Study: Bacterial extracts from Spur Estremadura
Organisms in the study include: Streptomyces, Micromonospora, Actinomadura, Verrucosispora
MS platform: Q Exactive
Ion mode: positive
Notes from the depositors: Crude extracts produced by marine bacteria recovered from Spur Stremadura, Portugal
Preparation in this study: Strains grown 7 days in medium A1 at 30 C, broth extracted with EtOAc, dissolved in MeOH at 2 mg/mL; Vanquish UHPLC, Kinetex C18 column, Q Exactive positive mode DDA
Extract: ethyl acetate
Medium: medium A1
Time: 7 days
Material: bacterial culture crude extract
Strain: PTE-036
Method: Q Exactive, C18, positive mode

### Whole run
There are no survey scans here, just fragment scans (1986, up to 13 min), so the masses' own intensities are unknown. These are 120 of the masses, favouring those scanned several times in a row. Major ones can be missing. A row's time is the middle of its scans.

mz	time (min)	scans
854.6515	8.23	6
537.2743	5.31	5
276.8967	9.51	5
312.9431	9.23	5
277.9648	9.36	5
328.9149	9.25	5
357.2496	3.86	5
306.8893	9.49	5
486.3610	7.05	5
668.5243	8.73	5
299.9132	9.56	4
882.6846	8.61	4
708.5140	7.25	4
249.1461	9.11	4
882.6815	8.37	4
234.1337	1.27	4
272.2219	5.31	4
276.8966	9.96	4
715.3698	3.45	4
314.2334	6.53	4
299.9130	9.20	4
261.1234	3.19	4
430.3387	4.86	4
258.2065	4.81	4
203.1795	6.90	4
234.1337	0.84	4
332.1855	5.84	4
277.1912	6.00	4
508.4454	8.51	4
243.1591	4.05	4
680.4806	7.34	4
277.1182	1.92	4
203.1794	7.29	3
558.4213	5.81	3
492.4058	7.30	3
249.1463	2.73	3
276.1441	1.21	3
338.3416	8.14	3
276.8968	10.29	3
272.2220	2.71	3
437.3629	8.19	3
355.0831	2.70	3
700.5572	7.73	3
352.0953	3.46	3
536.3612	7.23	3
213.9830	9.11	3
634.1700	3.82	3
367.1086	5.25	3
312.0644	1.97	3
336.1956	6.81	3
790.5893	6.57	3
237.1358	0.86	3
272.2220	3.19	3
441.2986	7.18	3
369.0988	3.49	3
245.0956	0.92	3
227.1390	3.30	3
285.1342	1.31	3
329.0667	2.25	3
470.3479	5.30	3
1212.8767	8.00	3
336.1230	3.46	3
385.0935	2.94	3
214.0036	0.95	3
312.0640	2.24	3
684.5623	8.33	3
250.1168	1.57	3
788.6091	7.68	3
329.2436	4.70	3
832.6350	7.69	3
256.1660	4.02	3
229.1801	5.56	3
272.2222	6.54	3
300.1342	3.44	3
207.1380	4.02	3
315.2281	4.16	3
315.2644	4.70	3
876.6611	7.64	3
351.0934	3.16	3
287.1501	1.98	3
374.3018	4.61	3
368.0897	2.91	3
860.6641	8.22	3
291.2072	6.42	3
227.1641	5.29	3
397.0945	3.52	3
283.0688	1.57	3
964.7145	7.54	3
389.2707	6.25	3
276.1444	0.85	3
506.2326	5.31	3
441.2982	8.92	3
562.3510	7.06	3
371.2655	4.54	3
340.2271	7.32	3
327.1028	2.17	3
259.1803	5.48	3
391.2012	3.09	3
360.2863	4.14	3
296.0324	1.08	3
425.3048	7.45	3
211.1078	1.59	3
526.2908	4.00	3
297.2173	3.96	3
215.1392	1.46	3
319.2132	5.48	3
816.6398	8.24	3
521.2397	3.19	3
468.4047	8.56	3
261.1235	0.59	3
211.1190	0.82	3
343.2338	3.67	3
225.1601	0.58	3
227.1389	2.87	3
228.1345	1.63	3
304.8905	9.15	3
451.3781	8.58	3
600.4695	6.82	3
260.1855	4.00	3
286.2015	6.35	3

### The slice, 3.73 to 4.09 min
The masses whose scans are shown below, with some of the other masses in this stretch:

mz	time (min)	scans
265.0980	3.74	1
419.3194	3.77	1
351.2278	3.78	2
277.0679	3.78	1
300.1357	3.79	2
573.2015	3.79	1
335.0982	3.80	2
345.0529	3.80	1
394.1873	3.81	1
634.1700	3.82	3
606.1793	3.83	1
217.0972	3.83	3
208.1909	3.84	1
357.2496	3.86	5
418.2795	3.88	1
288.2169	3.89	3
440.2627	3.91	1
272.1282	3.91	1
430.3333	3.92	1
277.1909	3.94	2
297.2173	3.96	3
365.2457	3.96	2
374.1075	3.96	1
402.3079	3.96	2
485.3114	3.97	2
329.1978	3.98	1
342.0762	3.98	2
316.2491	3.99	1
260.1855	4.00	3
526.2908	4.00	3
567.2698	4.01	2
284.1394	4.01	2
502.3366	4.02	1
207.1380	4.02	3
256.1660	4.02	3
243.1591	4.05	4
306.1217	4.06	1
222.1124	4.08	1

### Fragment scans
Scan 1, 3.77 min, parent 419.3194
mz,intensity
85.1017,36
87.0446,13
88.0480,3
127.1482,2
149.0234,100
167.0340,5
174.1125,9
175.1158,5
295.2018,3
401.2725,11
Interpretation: Small ions: 174.1125 C8H16NO3+, 87.0446 C4H7O2+, 85.1017 C6H13+. Tentative formulas, best first: C23H47O4S+ 0.25. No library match.

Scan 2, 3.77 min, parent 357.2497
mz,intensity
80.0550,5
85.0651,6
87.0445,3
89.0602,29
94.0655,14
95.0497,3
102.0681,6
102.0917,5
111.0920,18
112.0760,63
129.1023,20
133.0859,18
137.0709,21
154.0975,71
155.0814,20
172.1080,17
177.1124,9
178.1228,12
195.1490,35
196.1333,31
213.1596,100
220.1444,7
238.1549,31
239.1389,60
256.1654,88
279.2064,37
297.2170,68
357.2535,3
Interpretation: Likely formula C17H32N4O4 ([M+H]+, ion C17H33N4O4+). Confidence 0.75.
Assigned peaks:
85.0651 C5H9O+
94.0655 C6H8N+
102.0917 C5H12NO+
111.0920 C6H11N2+
112.0760 C6H10NO+
129.1023 C6H13N2O+
137.0709 C7H9N2O+
154.0975 C7H12N3O+
155.0814 C7H11N2O2+
172.1080 C7H14N3O2+
178.1228 C11H16NO+
195.1490 C11H19N2O+
196.1333 C11H18NO2+
213.1596 C11H21N2O2+
238.1549 C12H20N3O2+
239.1389 C12H19N2O3+
256.1654 C12H22N3O3+
279.2064 C16H27N2O2+
297.2170 C16H29N2O3+
357.2535 C17H33N4O4+ (precursor)

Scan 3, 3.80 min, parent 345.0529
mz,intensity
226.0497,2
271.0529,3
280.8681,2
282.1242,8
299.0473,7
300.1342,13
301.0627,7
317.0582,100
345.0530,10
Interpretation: Losses from the precursor: CO to 317.0582. Tentative formulas, best first: C18H14ClO5+ 0.11. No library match.

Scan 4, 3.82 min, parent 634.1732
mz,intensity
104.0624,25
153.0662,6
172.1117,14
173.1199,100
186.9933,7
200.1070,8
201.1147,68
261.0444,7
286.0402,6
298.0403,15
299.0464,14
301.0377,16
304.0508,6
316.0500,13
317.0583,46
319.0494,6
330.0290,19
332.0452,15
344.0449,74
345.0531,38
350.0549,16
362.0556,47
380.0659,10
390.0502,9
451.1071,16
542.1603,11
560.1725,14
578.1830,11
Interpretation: Losses from the precursor: C2H2O3 to 560.1725. Small ions: 172.1117 C12H14N+, 153.0662 C7H9N2O2+. No confident formula. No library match.

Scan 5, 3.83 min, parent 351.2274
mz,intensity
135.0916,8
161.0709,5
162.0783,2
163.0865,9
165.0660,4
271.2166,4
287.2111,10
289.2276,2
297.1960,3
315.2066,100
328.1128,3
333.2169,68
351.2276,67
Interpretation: Ion formula C19H31N2O4+; adduct and structure open. Confidence 1.00.
Assigned peaks:
135.0916 C8H11N2+
161.0709 C9H9N2O+
163.0865 C9H11N2O+
271.2166 C18H27N2+
287.2111 C18H27N2O+
315.2066 C19H27N2O2+
333.2169 C19H29N2O3+
351.2276 C19H31N2O4+ (precursor)

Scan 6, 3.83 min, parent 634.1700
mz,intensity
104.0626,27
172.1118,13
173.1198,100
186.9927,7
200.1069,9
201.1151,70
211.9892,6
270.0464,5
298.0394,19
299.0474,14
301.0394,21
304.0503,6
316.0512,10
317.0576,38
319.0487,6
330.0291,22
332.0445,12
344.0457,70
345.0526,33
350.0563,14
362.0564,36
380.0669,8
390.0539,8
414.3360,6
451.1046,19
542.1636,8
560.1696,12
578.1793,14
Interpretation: Losses from the precursor: C2H2O3 to 560.1696. Small ions: 172.1118 C12H14N+. No confident formula. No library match.

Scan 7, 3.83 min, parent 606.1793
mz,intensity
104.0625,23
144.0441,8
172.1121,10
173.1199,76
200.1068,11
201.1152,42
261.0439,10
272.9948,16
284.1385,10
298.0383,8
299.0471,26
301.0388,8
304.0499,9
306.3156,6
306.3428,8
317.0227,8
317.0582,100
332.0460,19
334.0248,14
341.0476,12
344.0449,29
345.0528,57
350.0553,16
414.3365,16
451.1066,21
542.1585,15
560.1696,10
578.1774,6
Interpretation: Small ions: 172.1121 C12H14N+. No confident formula. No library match.

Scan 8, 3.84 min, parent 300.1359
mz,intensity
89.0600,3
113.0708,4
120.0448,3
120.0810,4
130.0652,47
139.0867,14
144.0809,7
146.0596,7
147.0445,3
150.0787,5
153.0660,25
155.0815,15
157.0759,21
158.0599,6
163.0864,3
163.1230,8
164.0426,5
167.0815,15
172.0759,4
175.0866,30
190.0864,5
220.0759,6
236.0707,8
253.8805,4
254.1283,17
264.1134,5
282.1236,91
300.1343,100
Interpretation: Likely formula C16H17N3O3 ([M+H]+, ion C16H18N3O3+). Confidence 0.75.
Assigned peaks:
113.0708 C5H9N2O+
120.0810 C8H10N+
130.0652 C9H8N+
139.0867 C7H11N2O+
144.0809 C10H10N+
146.0596 C9H8NO+
153.0660 C7H9N2O2+
155.0815 C7H11N2O2+
157.0759 C10H9N2+
158.0599 C10H8NO+
163.1230 C10H15N2+
167.0815 C8H11N2O2+
175.0866 C10H11N2O+
190.0864 C11H12NO2+
220.0759 C15H10NO+
236.0707 C15H10NO2+
254.1283 C15H16N3O+
264.1134 C16H14N3O+
282.1236 C16H16N3O2+
300.1343 C16H18N3O3+ (precursor)
Ranked candidates for C16H17N3O3 [M+H]+:
O=C1C2CC3(O)c4ccccc4NC3N2C(=O)C2CCCN12 (0.15)
other (0.85)

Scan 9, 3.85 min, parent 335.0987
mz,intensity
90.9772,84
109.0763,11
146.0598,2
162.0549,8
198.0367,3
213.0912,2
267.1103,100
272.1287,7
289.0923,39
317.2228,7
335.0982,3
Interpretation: Losses from the precursor: CH2O2 to 289.0923. Small ions: 109.0763 C6H9N2+. No confident formula. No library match.

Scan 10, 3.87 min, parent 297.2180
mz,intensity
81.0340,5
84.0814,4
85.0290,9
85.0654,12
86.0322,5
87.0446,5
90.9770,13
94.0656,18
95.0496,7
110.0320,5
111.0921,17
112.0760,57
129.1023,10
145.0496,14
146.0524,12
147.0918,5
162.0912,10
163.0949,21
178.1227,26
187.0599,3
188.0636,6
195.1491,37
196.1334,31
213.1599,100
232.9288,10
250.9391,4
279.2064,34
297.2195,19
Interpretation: Ion formula C16H29N2O3+; adduct and structure open. Confidence 0.99.
Assigned peaks:
81.0340 C5H5O+
84.0814 C5H10N+
85.0290 C4H5O2+
85.0654 C5H9O+
87.0446 C4H7O2+
94.0656 C6H8N+
95.0496 C6H7O+
111.0921 C6H11N2+
112.0760 C6H10NO+
129.1023 C6H13N2O+
147.0918 C9H11N2+
162.0912 C10H12NO+
178.1227 C11H16NO+
195.1491 C11H19N2O+
196.1334 C11H18NO2+
213.1599 C11H21N2O2+
279.2064 C16H27N2O2+
297.2195 C16H29N2O3+ (precursor)

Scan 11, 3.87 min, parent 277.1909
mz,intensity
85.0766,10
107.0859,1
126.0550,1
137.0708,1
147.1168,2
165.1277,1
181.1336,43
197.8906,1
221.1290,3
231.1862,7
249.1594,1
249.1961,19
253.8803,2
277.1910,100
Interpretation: Ion formula C16H25N2O2+; adduct and structure open. Confidence 0.99.
Assigned peaks:
85.0766 C4H9N2+
181.1336 C10H17N2O+
221.1290 C12H17N2O2+
231.1862 C15H23N2+
249.1961 C15H25N2O+
277.1910 C16H25N2O2+ (precursor)

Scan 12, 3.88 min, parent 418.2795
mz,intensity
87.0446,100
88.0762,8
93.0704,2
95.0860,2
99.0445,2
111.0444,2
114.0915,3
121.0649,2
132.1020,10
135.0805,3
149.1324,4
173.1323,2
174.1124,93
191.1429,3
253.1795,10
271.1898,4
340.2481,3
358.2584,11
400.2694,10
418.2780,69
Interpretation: Likely formula C21H39NO7 ([M+H]+, ion C21H40NO7+). Confidence 0.77.
Assigned peaks:
87.0446 C4H7O2+
88.0762 C4H10NO+
132.1020 C6H14NO2+
174.1124 C8H16NO3+
253.1795 C15H25O3+
271.1898 C15H27O4+
358.2584 C19H36NO5+
400.2694 C21H38NO6+
418.2780 C21H40NO7+ (precursor)

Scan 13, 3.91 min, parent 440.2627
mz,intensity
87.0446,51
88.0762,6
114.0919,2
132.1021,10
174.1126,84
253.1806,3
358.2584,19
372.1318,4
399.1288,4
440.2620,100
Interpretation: Elutes with scan 12, and together they fit one molecule, C21H39NO7, as [M+H]+ there and [M+Na]+ here. The ion is then C21H39NNaO7+.
Assigned peaks:
87.0446 C4H7O2+
88.0762 C4H10NO+
132.1021 C6H14NO2+
174.1126 C8H16NO3+
358.2584 C19H36NO5+
440.2620 C21H39NNaO7+ (precursor)

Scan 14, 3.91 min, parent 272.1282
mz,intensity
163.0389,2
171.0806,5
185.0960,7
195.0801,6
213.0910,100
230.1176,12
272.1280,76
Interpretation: Likely formula C16H17NO3 ([M+H]+, ion C16H18NO3+). Confidence 0.75.
Assigned peaks:
171.0806 C12H11O+
185.0960 C13H13O+
195.0801 C14H11O+
213.0910 C14H13O2+
230.1176 C14H16NO2+
272.1280 C16H18NO3+ (precursor)

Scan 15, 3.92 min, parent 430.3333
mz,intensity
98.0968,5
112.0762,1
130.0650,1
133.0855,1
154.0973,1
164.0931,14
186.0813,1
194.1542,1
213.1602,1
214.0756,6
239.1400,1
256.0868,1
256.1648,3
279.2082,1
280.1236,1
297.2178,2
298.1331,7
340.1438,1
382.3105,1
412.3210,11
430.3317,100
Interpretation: Small ions: 164.0931 C7H10N5+, 154.0973 C7H12N3O+, 130.0650 C9H8N+, 98.0968 C6H12N+. No confident formula. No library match.

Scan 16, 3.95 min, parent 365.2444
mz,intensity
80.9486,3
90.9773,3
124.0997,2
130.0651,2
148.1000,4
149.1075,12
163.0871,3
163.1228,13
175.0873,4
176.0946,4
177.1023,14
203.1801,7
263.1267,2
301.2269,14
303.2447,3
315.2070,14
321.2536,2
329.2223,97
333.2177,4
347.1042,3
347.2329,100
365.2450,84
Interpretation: Tentative formulas, best first: C20H33N2O4+ 0.79. The first would be C20H32N2O4 as [M+H]+. Under C20H33N2O4+: peaks explained: 347.2329 C20H31N2O3+, 329.2223 C20H29N2O2+, 315.2070 C19H27N2O2+, 301.2269 C19H29N2O+, 203.1801 C15H23+, 177.1023 C10H13N2O+, 163.1228 C10H15N2+, 149.1075 C9H13N2+. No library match.

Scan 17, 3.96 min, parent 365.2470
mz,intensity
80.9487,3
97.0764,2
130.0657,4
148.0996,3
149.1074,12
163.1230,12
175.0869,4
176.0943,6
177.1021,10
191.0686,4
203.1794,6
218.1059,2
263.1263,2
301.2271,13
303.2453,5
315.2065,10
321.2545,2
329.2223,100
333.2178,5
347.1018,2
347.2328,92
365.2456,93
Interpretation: Small ions: 163.1230 C10H15N2+, 149.1074 C9H13N2+. No confident formula. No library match.

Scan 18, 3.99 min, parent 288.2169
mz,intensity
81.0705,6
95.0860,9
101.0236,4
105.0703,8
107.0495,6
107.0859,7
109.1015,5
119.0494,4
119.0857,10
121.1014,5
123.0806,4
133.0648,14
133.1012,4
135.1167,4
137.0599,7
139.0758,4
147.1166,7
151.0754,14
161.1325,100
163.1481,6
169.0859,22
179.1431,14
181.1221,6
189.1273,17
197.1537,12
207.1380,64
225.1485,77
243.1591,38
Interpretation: Likely formula C15H26O4 ([M+NH4]+, ion C15H30NO4+). Confidence 0.87.
Assigned peaks:
81.0705 C6H9+
95.0860 C7H11+
101.0236 C4H5O3+
105.0703 C8H9+
107.0495 C7H7O+
107.0859 C8H11+
109.1015 C8H13+
119.0494 C8H7O+
119.0857 C9H11+
121.1014 C9H13+
133.0648 C9H9O+
133.1012 C10H13+
137.0599 C8H9O2+
147.1166 C11H15+
151.0754 C9H11O2+
161.1325 C12H17+
163.1481 C12H19+
179.1431 C12H19O+
189.1273 C13H17O+
197.1537 C12H21O2+
207.1380 C13H19O2+
225.1485 C13H21O3+
243.1591 C13H23O4+

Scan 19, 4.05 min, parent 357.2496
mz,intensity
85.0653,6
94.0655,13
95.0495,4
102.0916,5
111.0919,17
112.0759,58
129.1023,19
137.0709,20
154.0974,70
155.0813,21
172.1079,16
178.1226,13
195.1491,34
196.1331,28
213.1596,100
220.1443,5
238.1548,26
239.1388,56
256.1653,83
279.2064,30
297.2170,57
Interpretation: Ion formula probably C17H33N4O4+. Confidence 0.83.
Assigned peaks:
85.0653 C5H9O+
94.0655 C6H8N+
95.0495 C6H7O+
102.0916 C5H12NO+
111.0919 C6H11N2+
112.0759 C6H10NO+
129.1023 C6H13N2O+
137.0709 C7H9N2O+
154.0974 C7H12N3O+
155.0813 C7H11N2O2+
172.1079 C7H14N3O2+
178.1226 C11H16NO+
195.1491 C11H19N2O+
196.1331 C11H18NO2+
213.1596 C11H21N2O2+
238.1548 C12H20N3O2+
239.1388 C12H19N2O3+
256.1653 C12H22N3O3+
279.2064 C16H27N2O2+
297.2170 C16H29N2O3+

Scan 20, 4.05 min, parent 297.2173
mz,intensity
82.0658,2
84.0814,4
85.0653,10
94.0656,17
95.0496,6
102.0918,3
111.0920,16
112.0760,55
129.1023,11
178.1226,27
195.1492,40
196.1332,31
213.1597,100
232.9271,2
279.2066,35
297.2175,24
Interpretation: Ion formula C16H29N2O3+; adduct and structure open. Confidence 0.99.
Assigned peaks:
85.0653 C5H9O+
94.0656 C6H8N+
95.0496 C6H7O+
111.0920 C6H11N2+
112.0760 C6H10NO+
129.1023 C6H13N2O+
178.1226 C11H16NO+
195.1492 C11H19N2O+
196.1332 C11H18NO2+
213.1597 C11H21N2O2+
279.2066 C16H27N2O2+
297.2175 C16H29N2O3+ (precursor)

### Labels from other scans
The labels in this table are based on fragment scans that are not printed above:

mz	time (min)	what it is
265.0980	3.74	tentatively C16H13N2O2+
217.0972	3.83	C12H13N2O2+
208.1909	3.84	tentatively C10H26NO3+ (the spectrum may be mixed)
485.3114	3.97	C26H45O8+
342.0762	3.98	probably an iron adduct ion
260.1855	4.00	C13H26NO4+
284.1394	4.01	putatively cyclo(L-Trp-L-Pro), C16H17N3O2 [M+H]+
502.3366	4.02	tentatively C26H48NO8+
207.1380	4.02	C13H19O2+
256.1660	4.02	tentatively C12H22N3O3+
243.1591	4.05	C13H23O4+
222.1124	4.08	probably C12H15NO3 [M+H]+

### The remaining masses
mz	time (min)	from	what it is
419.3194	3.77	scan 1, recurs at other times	not assigned (perhaps background, or a peak's tail)
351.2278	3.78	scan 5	C19H31N2O4+
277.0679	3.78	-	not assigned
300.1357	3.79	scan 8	probably C16H17N3O3 [M+H]+
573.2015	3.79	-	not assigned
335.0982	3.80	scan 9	not assigned
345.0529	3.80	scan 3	not assigned
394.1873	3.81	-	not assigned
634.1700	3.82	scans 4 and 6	not assigned
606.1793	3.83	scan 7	not assigned
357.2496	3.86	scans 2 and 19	probably C17H32N4O4 [M+H]+
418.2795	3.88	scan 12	probably C21H39NO7 [M+H]+
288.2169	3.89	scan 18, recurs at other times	probably C15H26O4 [M+NH4]+ (perhaps background, or a peak's tail)
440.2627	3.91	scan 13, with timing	probably [M+Na]+ of the molecule that gives 418.2795 (C21H39NO7)
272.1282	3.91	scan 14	probably C16H17NO3 [M+H]+
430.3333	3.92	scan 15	not assigned
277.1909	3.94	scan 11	C16H25N2O2+
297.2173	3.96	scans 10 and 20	C16H29N2O3+
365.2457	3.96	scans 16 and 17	not assigned
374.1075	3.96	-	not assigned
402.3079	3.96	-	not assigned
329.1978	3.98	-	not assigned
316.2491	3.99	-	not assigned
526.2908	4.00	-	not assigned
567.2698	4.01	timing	probably [2M+H]+ of the molecule that gives 284.1394 (putatively cyclo(L-Trp-L-Pro))
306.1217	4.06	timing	probably [M+Na]+ of the molecule that gives 284.1394 (putatively cyclo(L-Trp-L-Pro))

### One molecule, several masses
- At 3.88 min, 2 masses probably come from one molecule, C21H39NO7: 418.2795 [M+H]+ and 440.2627 [M+Na]+.
- At 4.01 min, 3 masses probably come from one molecule, putatively cyclo(L-Trp-L-Pro) (C16H17N3O2): 284.1394 [M+H]+, 306.1217 [M+Na]+ and 567.2698 [2M+H]+.